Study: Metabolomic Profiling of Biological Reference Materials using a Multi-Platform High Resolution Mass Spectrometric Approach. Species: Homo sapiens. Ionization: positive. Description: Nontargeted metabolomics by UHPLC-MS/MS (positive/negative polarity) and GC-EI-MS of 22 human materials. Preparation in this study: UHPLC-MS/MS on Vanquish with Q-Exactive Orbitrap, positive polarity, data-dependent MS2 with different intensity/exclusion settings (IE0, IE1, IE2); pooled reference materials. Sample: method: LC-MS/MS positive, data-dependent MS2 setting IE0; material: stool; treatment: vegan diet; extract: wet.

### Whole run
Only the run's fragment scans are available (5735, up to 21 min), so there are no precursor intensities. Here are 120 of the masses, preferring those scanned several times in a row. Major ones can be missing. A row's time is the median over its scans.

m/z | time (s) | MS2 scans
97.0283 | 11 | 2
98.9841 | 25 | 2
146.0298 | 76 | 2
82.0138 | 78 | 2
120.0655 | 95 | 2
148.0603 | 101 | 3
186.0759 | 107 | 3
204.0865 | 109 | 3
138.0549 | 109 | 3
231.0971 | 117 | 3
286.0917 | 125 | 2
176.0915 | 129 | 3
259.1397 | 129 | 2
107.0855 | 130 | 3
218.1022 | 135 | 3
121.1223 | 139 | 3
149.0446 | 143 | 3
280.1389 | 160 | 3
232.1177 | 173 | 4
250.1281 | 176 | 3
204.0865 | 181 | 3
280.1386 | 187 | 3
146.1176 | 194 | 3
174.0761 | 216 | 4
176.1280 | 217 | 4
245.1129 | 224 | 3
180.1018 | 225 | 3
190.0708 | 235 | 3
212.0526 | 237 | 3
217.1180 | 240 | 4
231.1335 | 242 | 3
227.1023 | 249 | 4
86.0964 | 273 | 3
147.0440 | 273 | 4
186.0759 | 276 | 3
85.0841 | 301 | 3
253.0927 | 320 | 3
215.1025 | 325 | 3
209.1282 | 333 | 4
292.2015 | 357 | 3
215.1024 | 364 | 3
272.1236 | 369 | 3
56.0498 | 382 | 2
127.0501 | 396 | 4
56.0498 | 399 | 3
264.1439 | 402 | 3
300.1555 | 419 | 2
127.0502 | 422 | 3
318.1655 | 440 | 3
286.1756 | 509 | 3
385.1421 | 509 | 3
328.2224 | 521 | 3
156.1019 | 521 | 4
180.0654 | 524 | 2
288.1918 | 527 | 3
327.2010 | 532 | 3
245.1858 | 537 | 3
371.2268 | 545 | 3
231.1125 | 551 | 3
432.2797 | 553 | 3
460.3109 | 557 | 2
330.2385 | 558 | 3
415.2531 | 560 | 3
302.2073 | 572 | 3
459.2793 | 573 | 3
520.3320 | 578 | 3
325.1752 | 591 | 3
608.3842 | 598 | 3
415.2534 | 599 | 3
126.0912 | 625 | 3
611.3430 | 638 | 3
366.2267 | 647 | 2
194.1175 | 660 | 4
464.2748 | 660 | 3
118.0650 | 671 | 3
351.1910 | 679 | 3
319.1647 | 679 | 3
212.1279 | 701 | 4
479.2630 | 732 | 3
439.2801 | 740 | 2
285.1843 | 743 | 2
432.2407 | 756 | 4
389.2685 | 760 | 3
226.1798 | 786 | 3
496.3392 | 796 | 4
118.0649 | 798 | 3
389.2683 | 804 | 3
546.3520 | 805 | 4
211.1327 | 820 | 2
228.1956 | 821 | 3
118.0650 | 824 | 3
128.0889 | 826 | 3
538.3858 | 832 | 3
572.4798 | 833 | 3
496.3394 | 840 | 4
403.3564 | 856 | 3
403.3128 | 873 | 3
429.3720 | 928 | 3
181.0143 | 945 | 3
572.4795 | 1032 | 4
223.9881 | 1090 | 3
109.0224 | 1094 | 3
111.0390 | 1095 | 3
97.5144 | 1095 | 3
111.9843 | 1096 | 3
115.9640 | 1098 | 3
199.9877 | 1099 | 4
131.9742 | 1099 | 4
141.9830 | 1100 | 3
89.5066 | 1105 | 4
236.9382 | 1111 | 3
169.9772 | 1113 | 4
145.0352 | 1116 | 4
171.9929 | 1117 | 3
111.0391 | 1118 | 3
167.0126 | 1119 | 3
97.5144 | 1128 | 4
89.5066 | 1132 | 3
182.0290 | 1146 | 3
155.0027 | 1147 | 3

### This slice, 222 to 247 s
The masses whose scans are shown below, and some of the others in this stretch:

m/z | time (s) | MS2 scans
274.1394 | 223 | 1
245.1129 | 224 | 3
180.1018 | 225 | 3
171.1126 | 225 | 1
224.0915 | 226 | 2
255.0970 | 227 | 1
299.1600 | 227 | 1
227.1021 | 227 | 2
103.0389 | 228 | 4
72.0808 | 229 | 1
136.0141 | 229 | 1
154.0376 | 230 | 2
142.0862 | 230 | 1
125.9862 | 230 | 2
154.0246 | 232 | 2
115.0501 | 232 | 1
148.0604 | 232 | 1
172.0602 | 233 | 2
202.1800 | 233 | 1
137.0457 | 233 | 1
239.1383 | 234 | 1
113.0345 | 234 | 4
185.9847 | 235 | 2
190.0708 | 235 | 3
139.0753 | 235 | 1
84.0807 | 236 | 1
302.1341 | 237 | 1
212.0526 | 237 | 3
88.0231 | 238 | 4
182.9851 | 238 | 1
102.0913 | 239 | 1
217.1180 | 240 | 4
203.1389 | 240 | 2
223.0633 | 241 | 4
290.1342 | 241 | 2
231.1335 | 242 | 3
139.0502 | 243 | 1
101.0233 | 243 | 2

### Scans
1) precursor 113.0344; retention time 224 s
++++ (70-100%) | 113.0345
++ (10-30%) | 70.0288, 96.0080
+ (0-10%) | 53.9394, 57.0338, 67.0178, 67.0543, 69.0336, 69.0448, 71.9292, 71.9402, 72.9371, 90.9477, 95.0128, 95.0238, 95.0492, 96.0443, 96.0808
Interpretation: Likely formula C4H4N2O2 ([M+H]+, ion C4H5N2O2+). Estimated probability 0.95.
Possible structures for C4H4N2O2 [M+H]+ (probability): 0.31 Uracil, O=c1cc[nH]c(=O)[nH]1 | 0.69 not listed

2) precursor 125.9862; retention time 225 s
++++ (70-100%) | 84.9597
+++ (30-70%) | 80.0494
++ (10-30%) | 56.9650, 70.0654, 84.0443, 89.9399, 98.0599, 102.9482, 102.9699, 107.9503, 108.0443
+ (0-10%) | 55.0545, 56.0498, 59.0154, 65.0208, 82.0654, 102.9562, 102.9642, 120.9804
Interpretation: Reads as inorganic or metal-containing ion. Estimated probability 0.80.

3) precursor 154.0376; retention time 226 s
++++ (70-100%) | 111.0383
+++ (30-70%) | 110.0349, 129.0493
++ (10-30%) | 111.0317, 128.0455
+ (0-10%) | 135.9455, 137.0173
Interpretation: Losses from the precursor: HNCO to 111.0317. Fragments with one fitting formula: 110.0349 C4H4N3O+.

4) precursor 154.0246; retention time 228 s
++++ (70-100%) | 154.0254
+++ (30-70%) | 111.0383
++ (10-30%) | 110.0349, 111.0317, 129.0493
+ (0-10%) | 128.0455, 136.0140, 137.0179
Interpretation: Ion formula probably C5H4N3O3+. This spectrum alone may not be enough to confirm it.

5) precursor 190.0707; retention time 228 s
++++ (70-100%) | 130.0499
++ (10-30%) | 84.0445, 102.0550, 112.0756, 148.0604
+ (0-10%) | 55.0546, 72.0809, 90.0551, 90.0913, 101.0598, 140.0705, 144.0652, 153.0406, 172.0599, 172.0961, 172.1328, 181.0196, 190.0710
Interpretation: Likely N-acetyl-dl-glutamic acid, CC(=O)NC(CCC(=O)O)C(=O)O (C7H11NO5, [M+H]+). Estimated probability 0.85. Class: Carboxylic acids and derivatives.
Possible structures for C7H11NO5 [M+H]+ (probability): 0.85 N-acetyl-dl-glutamic acid, CC(=O)NC(CCC(=O)O)C(=O)O | 0.15 not listed

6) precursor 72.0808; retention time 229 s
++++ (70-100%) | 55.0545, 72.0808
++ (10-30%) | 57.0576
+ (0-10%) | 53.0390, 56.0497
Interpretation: Composition C4H10N+; not identified further. Estimated probability 1.00.

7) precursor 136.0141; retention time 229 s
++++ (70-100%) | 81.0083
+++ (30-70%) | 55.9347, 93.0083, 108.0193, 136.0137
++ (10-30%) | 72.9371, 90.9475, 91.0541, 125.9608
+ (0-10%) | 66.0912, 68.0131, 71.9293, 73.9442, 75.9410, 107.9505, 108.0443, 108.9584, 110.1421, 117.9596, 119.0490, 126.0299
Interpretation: Losses from the precursor: CO to 108.0193, HNCO to 93.0083. Fragments with one fitting formula: 108.0193 C4H2N3O+.

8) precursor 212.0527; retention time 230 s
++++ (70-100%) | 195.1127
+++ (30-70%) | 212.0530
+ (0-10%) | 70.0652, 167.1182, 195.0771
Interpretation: Comes out with scan 5, and together they fit one molecule, C7H11NO5, as [M+H]+ there and [M+Na]+ here. The ion is then C7H11NNaO5+.

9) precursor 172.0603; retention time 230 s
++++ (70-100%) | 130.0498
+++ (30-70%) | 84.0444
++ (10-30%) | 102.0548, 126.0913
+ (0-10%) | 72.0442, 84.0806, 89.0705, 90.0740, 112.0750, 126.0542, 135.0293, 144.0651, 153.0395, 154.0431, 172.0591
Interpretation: Appears at about the same time as scan 5, and together they fit one molecule, C7H11NO5, as [M+H]+ there and [M+H-H2O]+ here. [M+H-H2O]+ of C7H11NO5; best candidate, uncertain: N-acetyl-dl-glutamic acid, CC(=O)NC(CCC(=O)O)C(=O)O. Estimated probability 0.64. Class: Carboxylic acids and derivatives.
Possible structures for C7H11NO5 [M+H-H2O]+ (probability): 0.64 N-acetyl-dl-glutamic acid, CC(=O)NC(CCC(=O)O)C(=O)O | 0.36 not listed

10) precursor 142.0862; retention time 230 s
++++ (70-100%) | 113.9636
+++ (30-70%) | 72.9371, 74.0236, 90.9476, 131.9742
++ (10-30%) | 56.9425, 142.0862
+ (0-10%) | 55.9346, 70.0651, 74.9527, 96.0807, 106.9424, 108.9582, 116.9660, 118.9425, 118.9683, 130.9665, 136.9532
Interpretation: Ion formula probably C7H12NO2+. Much of the strong signal is not assigned to this ion.

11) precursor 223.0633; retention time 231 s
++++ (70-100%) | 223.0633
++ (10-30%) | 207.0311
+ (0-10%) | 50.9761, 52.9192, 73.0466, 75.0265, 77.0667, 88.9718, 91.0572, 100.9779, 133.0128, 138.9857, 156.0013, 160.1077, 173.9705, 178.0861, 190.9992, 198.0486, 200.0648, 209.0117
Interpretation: Reads as siloxane background ion. Estimated probability 0.95.

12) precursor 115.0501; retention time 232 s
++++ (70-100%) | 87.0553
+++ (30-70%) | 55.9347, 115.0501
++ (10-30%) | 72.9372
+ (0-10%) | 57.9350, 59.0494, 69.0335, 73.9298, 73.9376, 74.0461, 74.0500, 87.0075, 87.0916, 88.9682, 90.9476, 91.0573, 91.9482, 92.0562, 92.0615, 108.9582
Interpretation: Likely formula C4H6N2O2 ([M+H]+, ion C4H7N2O2+). Estimated probability 0.97.
Possible structures for C4H6N2O2 [M+H]+ (probability): 0.07 2,5-Diketopiperazine, OC1=NCC(O)=NC1 | 0.07 Dioxy-creatinine, CN1CC(O)=NC1=O | 0.86 not listed

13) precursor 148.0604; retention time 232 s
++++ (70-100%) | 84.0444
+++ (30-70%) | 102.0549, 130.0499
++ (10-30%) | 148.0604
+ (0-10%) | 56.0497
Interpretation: glutamic acid, C5H9NO4, [M+H]+, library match (level 2). SMILES NC(CCC(=O)O)C(=O)O

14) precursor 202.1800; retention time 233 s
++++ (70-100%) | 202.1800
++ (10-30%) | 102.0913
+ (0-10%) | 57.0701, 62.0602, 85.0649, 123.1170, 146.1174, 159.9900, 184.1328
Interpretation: Likely 4-Hydroxy-1-(2-hydroxyethyl)-2,2,6,6-tetramethylpiperidine, CC1(C)CC(O)CC(C)(C)N1CCO (C11H23NO2, [M+H]+). Estimated probability 0.78. Class: Piperidines.
Possible structures for C11H23NO2 [M+H]+ (probability): 0.78 4-Hydroxy-1-(2-hydroxyethyl)-2,2,6,6-tetramethylpiperidine, CC1(C)CC(O)CC(C)(C)N1CCO | 0.04 1-(2-hydroxyethyl)-2,2,5,6-tetramethylpiperidin-4-ol, CC1C(O)CC(C)(C)N(CCO)C1C | 0.04 1-(2-hydroxyethyl)-2,2,5,5-tetramethylpiperidin-4-ol, CC1(C)CN(CCO)C(C)(C)CC1O | 0.14 not listed

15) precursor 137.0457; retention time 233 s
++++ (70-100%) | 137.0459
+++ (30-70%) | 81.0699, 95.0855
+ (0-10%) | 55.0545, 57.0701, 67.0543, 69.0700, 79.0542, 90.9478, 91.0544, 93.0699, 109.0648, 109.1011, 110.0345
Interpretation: Likely formula C5H4N4O ([M+H]+, ion C5H5N4O+).

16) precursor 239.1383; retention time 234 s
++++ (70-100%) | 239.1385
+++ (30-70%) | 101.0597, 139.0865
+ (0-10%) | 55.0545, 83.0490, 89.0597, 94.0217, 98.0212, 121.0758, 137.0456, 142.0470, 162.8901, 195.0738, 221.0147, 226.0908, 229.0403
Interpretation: Composition C12H19N2O3+; not identified further. Estimated probability 0.97.

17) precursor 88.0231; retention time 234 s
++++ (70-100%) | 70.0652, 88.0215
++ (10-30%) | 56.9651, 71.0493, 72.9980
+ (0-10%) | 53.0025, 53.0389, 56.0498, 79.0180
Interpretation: Fragments with one fitting formula: 56.0498 C3H6N+.

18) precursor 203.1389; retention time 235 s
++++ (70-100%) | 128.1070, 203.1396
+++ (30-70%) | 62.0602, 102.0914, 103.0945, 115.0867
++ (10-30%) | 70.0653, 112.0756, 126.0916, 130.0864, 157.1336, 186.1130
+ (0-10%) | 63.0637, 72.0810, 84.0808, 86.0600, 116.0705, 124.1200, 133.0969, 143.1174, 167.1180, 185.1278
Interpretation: Likely formula C9H18N2O3 ([M+H]+, ion C9H19N2O3+). Estimated probability 0.86. Class: Carboxylic acids and derivatives.

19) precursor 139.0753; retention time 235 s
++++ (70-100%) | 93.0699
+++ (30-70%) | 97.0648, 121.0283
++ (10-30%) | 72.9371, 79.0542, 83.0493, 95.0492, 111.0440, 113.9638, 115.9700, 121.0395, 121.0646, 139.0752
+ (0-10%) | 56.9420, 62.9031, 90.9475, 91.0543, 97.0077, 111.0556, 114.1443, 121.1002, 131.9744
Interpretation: Composition C8H11O2+; not identified further. A better scan would help confirm this. Estimated probability 0.98.

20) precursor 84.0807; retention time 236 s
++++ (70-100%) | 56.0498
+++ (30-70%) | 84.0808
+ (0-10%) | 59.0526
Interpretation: Likely formula C5H9N ([M+H]+, ion C5H10N+). A better scan would help confirm this. Estimated probability 0.91.
Possible structures for C5H9N [M+H]+ (probability): 0.14 2-Methylbutyronitrile, CCC(C)C#N | 0.04 1-methyl-1-azaspiro[2.2]pentane, CN1CC12CC2 | 0.03 N-ethylcyclopropen-1-amine, CCNC1=CC1 | 0.79 not listed

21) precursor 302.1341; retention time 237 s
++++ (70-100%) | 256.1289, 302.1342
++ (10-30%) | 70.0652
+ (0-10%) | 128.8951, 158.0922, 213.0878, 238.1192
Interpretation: Likely formula C12H19N3O6 ([M+H]+, ion C12H20N3O6+). Estimated probability 0.80. Class: Carboxylic acids and derivatives.

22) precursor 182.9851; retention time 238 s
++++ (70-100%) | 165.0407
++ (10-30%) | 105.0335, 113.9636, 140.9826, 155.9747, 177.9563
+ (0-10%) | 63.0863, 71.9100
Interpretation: Losses from the precursor: HCN to 155.9747.

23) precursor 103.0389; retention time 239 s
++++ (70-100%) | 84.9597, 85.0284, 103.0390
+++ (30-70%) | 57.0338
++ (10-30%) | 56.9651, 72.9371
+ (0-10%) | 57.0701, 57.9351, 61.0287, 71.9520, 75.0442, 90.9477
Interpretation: Likely formula C4H6O3 ([M+H]+, ion C4H7O3+).

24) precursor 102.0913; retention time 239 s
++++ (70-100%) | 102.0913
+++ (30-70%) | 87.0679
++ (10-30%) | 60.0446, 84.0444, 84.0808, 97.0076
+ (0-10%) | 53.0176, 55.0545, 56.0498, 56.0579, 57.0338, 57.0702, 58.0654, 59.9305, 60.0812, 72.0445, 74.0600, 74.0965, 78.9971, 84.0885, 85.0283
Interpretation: Composition C5H12NO+; not identified further. Estimated probability 1.00.

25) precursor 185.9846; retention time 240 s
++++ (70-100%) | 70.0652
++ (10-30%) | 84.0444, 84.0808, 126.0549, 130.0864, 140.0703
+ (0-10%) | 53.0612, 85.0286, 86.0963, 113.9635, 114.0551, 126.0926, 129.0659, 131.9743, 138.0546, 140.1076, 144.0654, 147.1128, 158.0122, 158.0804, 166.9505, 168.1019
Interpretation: Probably not a sample metabolite as such: iron adduct ion, FeC5H8NO3+. A better scan would help confirm this. Estimated probability 0.89.

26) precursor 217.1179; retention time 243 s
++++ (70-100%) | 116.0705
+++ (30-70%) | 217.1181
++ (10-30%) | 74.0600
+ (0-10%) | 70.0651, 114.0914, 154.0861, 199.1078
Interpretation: Tentative: H-thr-pro-oh (C9H16N2O4, [M+H]+), CC(O)C(N)C(=O)N1CCCC1C(=O)O, or a close isomer. Compound class: Organic acids and derivatives / Carboxylic acids and derivatives.

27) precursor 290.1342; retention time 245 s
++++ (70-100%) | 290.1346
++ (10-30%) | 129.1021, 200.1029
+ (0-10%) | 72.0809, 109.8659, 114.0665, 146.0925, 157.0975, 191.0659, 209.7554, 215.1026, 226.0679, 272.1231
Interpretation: Likely formula C11H19N3O6 ([M+H]+, ion C11H20N3O6+). Estimated probability 0.88.
Possible structures for C11H19N3O6 [M+H]+ (probability): 0.13 Val-Gly-Asp, CC(C)C(N)C(=O)NCC(=O)NC(CC(=O)O)C(=O)O | 0.87 not listed

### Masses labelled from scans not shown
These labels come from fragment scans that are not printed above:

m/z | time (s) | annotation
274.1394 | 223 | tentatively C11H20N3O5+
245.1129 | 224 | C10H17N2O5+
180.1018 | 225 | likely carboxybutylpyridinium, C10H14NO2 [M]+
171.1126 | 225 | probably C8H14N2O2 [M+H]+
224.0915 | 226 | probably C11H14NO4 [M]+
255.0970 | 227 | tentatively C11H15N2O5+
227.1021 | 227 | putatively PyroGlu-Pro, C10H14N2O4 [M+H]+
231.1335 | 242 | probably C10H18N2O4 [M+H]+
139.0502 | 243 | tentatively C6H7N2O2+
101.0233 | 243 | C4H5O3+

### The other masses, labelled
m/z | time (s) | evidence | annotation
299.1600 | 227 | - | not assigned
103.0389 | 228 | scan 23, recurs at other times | probably C4H6O3 [M+H]+ (perhaps background, or a peak's tail)
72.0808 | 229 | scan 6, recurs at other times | C4H10N+ (perhaps background, or a peak's tail)
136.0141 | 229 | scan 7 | not assigned
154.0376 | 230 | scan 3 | not assigned
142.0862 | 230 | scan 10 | tentatively C7H12NO2+ (the spectrum may be mixed)
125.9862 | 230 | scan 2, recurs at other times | probably an inorganic or metal-containing ion (perhaps background, or a peak's tail)
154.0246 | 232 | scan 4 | tentatively C5H4N3O3+
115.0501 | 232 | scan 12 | probably C4H6N2O2 [M+H]+
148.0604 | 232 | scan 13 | putatively glutamic acid, C5H9NO4 [M+H]+
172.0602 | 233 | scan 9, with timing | probably [M+H-H2O]+ of the molecule that gives 190.0708 (likely N-acetyl-dl-glutamic acid)
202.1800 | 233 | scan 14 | likely 4-Hydroxy-1-(2-hydroxyethyl)-2,2,6,6-tetramethylpiperidine, C11H23NO2 [M+H]+, usually a lab contaminant
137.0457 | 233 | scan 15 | probably C5H4N4O [M+H]+
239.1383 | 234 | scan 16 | C12H19N2O3+
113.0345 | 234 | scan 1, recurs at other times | probably C4H4N2O2 [M+H]+ (perhaps background, or a peak's tail)
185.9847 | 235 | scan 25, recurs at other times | probably an iron adduct ion (perhaps background, or a peak's tail)
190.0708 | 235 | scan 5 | likely N-acetyl-dl-glutamic acid, C7H11NO5 [M+H]+
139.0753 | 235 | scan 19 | probably C8H11O2+
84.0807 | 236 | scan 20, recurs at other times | probably C5H9N [M+H]+ (perhaps background, or a peak's tail)
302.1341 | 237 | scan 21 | probably C12H19N3O6 [M+H]+
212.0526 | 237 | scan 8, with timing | probably [M+Na]+ of the molecule that gives 190.0708 (likely N-acetyl-dl-glutamic acid)
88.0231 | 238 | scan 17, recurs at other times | not assigned (perhaps background, or a peak's tail)
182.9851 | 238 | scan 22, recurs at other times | not assigned (perhaps background, or a peak's tail)
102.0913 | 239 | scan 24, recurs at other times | C5H12NO+ (perhaps background, or a peak's tail)
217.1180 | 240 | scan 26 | tentatively H-thr-pro-oh or an isomer, C9H16N2O4 [M+H]+
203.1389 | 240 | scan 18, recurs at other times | probably C9H18N2O3 [M+H]+ (perhaps background, or a peak's tail)
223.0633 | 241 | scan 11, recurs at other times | probably a siloxane background ion (perhaps background, or a peak's tail)
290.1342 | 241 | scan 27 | probably C11H19N3O6 [M+H]+

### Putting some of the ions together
- At 235 s, 3 masses probably come from one molecule, likely N-acetyl-dl-glutamic acid (C7H11NO5): 190.0708 [M+H]+, 212.0526 [M+Na]+ and 172.0602 [M+H-H2O]+.